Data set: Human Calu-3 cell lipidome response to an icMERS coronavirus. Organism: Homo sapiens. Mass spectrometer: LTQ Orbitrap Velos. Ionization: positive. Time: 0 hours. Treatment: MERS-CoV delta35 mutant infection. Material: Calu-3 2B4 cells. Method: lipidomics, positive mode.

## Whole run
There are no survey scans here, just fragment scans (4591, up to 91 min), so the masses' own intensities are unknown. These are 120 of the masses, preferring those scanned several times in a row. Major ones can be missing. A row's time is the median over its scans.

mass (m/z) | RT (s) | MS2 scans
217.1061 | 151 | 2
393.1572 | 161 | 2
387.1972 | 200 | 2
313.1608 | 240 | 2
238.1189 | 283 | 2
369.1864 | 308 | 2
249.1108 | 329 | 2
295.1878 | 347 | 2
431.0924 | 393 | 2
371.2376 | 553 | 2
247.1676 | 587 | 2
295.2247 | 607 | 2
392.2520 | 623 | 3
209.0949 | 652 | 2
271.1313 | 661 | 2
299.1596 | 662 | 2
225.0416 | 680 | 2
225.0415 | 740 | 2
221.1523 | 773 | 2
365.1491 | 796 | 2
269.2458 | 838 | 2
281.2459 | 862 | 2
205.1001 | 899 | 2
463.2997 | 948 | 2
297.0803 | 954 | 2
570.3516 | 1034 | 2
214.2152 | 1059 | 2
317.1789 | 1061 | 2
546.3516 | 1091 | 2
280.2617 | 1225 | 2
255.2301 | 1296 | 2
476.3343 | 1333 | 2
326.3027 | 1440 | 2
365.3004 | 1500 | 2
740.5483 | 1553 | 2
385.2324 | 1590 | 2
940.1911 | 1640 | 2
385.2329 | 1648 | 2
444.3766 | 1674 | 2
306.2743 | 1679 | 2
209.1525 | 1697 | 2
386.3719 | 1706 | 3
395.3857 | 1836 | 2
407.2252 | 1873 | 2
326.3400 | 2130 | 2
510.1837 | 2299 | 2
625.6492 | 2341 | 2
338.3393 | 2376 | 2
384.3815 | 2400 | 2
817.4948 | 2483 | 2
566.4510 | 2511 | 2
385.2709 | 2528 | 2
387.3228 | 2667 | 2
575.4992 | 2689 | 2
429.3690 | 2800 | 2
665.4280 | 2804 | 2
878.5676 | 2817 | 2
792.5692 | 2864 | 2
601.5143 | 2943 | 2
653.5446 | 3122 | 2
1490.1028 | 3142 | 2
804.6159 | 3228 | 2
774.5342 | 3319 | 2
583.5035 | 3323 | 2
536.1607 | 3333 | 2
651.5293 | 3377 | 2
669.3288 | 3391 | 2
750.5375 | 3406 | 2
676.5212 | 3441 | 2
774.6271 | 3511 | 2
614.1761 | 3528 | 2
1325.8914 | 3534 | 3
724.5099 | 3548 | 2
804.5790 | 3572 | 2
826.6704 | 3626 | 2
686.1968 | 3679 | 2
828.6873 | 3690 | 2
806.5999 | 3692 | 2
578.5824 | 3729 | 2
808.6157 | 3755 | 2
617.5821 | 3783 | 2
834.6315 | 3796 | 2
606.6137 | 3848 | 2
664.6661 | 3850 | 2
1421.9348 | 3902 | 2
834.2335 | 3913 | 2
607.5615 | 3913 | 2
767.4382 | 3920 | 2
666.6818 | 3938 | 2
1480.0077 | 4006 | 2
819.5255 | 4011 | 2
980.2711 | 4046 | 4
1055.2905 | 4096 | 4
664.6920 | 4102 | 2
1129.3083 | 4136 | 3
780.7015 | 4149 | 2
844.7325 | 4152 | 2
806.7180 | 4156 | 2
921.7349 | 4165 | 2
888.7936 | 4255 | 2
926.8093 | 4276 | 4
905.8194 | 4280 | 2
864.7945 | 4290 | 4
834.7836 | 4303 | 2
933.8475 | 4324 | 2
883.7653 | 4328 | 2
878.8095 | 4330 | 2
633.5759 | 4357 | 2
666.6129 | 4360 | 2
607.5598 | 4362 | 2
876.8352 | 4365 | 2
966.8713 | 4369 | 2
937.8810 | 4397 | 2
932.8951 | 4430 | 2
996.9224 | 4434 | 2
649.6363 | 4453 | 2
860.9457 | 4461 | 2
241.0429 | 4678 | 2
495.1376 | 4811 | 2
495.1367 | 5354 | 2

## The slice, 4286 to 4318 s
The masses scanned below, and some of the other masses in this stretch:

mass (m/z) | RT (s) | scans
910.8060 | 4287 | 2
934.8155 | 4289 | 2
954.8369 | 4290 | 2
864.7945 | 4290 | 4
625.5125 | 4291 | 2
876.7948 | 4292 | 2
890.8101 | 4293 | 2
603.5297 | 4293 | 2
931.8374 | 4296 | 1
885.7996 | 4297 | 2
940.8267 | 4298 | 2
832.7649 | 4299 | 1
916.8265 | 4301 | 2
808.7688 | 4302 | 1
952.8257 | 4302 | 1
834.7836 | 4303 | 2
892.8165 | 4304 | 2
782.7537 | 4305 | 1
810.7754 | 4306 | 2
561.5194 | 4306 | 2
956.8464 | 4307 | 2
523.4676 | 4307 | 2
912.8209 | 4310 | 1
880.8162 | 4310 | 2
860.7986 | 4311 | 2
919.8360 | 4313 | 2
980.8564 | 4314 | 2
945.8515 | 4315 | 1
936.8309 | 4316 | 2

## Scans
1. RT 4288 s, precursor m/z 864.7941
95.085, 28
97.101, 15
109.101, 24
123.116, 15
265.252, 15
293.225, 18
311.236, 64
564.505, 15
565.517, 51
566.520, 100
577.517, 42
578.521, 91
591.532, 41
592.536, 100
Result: Lipid: TG 51:1 (C54H102O6, [M+NH4]+).
Peaks: 95.085 = C7H11+; 97.101 = C7H13+; 109.101 = C8H13+; 123.116 = C9H15+; 265.252 = C18H33O+; 293.225 = C22H29+; 311.236 = C22H31O+; 565.517 = C36H69O4+; 577.517 = C37H69O4+; 591.532 = C38H71O4+

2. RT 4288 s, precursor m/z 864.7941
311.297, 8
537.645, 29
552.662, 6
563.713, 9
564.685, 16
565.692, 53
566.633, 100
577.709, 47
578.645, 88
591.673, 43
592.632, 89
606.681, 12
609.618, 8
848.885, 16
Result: Best ion formula, uncertain: C54H106NO6+. A better scan would help confirm this.

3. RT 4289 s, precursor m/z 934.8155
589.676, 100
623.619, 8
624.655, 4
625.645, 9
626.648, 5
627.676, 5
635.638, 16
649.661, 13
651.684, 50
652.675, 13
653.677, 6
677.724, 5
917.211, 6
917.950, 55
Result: Best ion formula, uncertain: C61H108NO5+. A better scan would help confirm this.

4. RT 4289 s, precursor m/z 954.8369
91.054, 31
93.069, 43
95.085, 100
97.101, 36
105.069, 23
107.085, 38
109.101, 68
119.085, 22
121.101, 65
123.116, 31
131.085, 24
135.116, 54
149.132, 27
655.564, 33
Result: Level 3: TG 58:5 | C61H108O6 | [M+NH4]+.
Peaks: 91.054 = C7H7+; 93.069 = C7H9+; 95.085 = C7H11+; 97.101 = C7H13+; 105.069 = C8H9+; 107.085 = C8H11+; 109.101 = C8H13+; 119.085 = C9H11+; 121.101 = C9H13+; 123.116 = C9H15+; 131.085 = C10H11+; 135.116 = C10H15+; 149.132 = C11H17+; 655.564 = C43H75O4+

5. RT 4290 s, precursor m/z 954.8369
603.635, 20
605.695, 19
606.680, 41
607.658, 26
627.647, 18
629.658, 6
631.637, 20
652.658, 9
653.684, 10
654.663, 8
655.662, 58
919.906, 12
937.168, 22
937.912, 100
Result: Best ion formula, uncertain: C61H112NO6+. A better scan would help confirm this.

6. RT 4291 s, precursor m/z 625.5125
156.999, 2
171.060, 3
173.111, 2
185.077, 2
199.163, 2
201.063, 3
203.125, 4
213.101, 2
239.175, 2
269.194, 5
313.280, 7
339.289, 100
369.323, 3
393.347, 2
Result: Composition C39H70NaO4+; not identified further. Another ion of the same compound would help confirm this.
Peaks: 339.289 = C21H39O3+

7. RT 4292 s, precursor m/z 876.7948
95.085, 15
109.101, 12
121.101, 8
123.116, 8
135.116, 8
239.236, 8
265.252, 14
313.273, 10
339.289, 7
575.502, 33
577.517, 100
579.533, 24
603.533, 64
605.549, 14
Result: triacylglycerol; TG 52:2; C55H102O6; [M+NH4]+.
Peaks: 95.085 = C7H11+; 109.101 = C8H13+; 121.101 = C9H13+; 123.116 = C9H15+; 135.116 = C10H15+; 239.236 = C16H31O+; 265.252 = C18H33O+; 313.273 = C19H37O3+; 339.289 = C21H39O3+; 575.502 = C37H67O4+; 577.517 = C37H69O4+; 579.533 = C37H71O4+; 603.533 = C39H71O4+; 605.549 = C39H73O4+

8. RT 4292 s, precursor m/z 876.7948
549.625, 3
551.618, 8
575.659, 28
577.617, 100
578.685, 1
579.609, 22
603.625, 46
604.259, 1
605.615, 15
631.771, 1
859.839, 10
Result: Composition C55H106NO6+; not identified further. A better scan would help confirm this.

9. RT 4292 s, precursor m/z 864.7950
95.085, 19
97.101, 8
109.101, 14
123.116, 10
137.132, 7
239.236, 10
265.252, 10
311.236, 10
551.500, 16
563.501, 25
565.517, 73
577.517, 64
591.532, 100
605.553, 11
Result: triacylglycerol; TG 51:1; C54H102O6; [M+NH4]+.
Peaks: 95.085 = C7H11+; 97.101 = C7H13+; 109.101 = C8H13+; 123.116 = C9H15+; 137.132 = C10H17+; 239.236 = C16H31O+; 265.252 = C18H33O+; 311.236 = C22H31O+; 551.500 = C35H67O4+; 563.501 = C36H67O4+; 565.517 = C36H69O4+; 577.517 = C37H69O4+; 591.532 = C38H71O4+

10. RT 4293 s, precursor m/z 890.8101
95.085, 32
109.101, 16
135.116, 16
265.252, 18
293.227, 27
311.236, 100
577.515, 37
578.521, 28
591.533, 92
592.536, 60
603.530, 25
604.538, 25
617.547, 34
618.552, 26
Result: Level 3: TG 53:2 | C56H104O6 | [M+NH4]+.
Peaks: 95.085 = C7H11+; 109.101 = C8H13+; 135.116 = C10H15+; 265.252 = C18H33O+; 311.236 = C22H31O+; 577.515 = C37H69O4+; 591.533 = C38H71O4+; 603.530 = C39H71O4+; 617.547 = C40H73O4+

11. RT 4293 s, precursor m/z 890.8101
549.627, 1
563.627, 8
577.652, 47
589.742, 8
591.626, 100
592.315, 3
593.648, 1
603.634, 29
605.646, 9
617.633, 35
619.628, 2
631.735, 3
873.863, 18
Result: Best ion formula, uncertain: C56H108NO6+.

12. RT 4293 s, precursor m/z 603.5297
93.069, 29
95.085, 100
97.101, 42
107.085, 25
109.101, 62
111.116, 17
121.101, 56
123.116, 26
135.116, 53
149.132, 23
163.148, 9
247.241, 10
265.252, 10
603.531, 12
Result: Composition C39H71O4+; not identified further.
Peaks: 93.069 = C7H9+; 95.085 = C7H11+; 97.101 = C7H13+; 107.085 = C8H11+; 109.101 = C8H13+; 111.116 = C8H15+; 121.101 = C9H13+; 123.116 = C9H15+; 135.116 = C10H15+; 149.132 = C11H17+; 163.148 = C12H19+; 247.241 = C18H31+; 265.252 = C18H33O+; 603.531 = precursor

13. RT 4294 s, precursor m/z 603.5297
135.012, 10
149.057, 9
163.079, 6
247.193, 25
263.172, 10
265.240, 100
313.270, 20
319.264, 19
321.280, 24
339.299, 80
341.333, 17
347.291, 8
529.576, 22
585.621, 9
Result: Composition C39H71O4+; not identified further. A better scan would help confirm this. Some main peaks are unassigned, so the spectrum may be mixed.

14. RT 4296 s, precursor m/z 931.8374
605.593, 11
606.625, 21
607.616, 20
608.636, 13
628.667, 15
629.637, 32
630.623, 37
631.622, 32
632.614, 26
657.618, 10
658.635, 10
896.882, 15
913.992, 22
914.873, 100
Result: Best ion formula, uncertain: C58H111N2O6+. Another ion of the same compound would help confirm this.

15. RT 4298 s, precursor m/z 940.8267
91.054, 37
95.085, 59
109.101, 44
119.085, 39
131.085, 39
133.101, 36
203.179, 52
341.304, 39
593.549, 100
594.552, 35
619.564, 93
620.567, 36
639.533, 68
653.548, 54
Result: [M+NH4]+ of TG 57:5, C60H106O6 (rule-based lipid annotation). Only the total of carbons and double bonds is known.
Peaks: 91.054 = C7H7+; 95.085 = C7H11+; 109.101 = C8H13+; 119.085 = C9H11+; 131.085 = C10H11+; 133.101 = C10H13+; 203.179 = C15H23+; 341.304 = C21H41O3+; 593.549 = C38H73O4+; 619.564 = C40H75O4+; 639.533 = C42H71O4+; 653.548 = C43H73O4+

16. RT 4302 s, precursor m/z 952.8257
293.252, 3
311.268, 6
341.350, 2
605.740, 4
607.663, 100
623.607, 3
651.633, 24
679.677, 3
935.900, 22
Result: Best ion formula, uncertain: C61H110NO6+.

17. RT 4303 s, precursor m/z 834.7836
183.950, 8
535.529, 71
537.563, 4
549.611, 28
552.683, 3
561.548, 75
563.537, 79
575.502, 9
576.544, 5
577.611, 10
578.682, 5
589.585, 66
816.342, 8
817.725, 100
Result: Best ion formula, uncertain: C53H104NO5+.
Peaks: 563.537 = C37H71O3+

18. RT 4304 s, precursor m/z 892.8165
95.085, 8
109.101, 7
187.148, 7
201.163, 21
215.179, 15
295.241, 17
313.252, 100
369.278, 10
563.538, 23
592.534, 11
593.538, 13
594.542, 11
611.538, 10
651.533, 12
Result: Best ion formula, uncertain: C56H108NO6+.

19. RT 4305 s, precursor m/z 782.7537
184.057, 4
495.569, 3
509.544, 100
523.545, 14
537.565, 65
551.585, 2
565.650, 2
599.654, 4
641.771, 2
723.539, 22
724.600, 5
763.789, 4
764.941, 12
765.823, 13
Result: Best ion formula, uncertain: C49H100NO5+. A better scan would help confirm this. Some main peaks are unassigned, so the spectrum may be mixed.

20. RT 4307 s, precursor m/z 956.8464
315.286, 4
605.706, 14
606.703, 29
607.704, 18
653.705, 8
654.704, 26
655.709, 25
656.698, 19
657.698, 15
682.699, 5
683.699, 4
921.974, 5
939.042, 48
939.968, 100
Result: Best ion formula, uncertain: C61H112NO6+. What was isolated is the M+2 isotope of that ion.

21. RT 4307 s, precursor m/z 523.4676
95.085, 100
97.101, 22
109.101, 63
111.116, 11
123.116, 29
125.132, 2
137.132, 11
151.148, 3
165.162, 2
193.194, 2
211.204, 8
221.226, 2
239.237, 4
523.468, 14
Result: Composition C33H63O4+; not identified further.
Peaks: 95.085 = C7H11+; 97.101 = C7H13+; 109.101 = C8H13+; 111.116 = C8H15+; 123.116 = C9H15+; 137.132 = C10H17+; 211.204 = C14H27O+; 523.468 = precursor

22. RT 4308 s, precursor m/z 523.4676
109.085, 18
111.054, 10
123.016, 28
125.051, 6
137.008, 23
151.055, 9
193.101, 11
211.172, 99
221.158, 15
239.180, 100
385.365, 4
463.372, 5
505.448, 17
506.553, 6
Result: Composition C33H63O4+; not identified further. A better scan would help confirm this.

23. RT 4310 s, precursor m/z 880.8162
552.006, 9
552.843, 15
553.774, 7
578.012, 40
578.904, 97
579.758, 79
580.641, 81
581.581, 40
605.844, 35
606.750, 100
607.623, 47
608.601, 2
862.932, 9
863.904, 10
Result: Best ion formula, uncertain: C55H108NO6+. What was isolated is the M+2 isotope of that ion.

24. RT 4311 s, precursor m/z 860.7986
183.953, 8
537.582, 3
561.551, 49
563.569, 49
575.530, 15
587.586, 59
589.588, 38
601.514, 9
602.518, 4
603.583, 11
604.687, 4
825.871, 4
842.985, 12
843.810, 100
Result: Best ion formula, uncertain: C55H106NO5+. A better scan would help confirm this.

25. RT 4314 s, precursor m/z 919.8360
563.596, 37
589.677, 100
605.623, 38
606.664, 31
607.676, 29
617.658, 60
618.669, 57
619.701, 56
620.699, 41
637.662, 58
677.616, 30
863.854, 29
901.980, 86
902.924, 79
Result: Best ion formula, uncertain: C57H111N2O6+. Another ion of the same compound would help confirm this.

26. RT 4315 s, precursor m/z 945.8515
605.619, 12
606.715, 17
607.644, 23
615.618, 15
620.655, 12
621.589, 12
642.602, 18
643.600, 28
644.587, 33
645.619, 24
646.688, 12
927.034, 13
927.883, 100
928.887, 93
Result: Best ion formula, uncertain: C59H113N2O6+. Another ion of the same compound would help confirm this.

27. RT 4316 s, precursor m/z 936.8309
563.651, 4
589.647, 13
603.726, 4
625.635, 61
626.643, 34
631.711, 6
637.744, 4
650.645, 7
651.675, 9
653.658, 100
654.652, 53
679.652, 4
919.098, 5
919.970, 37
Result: Best ion formula, uncertain: C61H110NO5+.
Peaks: 626.643 = C40H84NO3+; 631.711 = C45H91+; 650.645 = C42H84NO3+; 651.675 = C47H87+; 653.658 = C46H85O+; 654.652 = C45H84NO+

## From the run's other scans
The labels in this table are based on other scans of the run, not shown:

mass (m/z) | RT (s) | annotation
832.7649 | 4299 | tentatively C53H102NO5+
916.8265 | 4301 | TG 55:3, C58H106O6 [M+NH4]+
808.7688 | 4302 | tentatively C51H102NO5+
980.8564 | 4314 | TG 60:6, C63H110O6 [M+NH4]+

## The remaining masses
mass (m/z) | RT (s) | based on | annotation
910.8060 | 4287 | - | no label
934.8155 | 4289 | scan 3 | tentatively C61H108NO5+
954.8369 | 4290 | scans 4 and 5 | TG 58:5, C61H108O6 [M+NH4]+
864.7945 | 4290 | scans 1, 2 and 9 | TG 51:1, C54H102O6 [M+NH4]+
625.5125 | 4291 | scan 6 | probably C39H70NaO4+
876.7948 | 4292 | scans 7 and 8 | TG 52:2, C55H102O6 [M+NH4]+
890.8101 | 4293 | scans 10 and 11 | TG 53:2, C56H104O6 [M+NH4]+
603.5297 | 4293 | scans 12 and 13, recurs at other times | C39H71O4+ (perhaps background, or a peak's tail)
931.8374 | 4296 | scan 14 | tentatively C58H111N2O6+
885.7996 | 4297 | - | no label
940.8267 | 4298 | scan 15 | TG 57:5, C60H106O6 [M+NH4]+
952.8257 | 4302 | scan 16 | tentatively C61H110NO6+
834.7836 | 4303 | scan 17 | tentatively C53H104NO5+
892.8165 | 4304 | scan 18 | perhaps an isotope peak of C56H108NO6+
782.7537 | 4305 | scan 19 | tentatively C49H100NO5+ (the spectrum may be mixed)
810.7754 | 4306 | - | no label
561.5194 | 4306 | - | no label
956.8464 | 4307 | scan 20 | perhaps an isotope peak of C61H112NO6+
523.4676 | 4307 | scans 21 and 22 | C33H63O4+
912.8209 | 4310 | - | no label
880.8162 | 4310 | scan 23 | perhaps an isotope peak of C55H108NO6+
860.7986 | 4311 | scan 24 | tentatively C55H106NO5+
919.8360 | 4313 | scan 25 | tentatively C57H111N2O6+
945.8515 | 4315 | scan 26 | tentatively C59H113N2O6+
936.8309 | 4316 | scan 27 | tentatively C61H110NO5+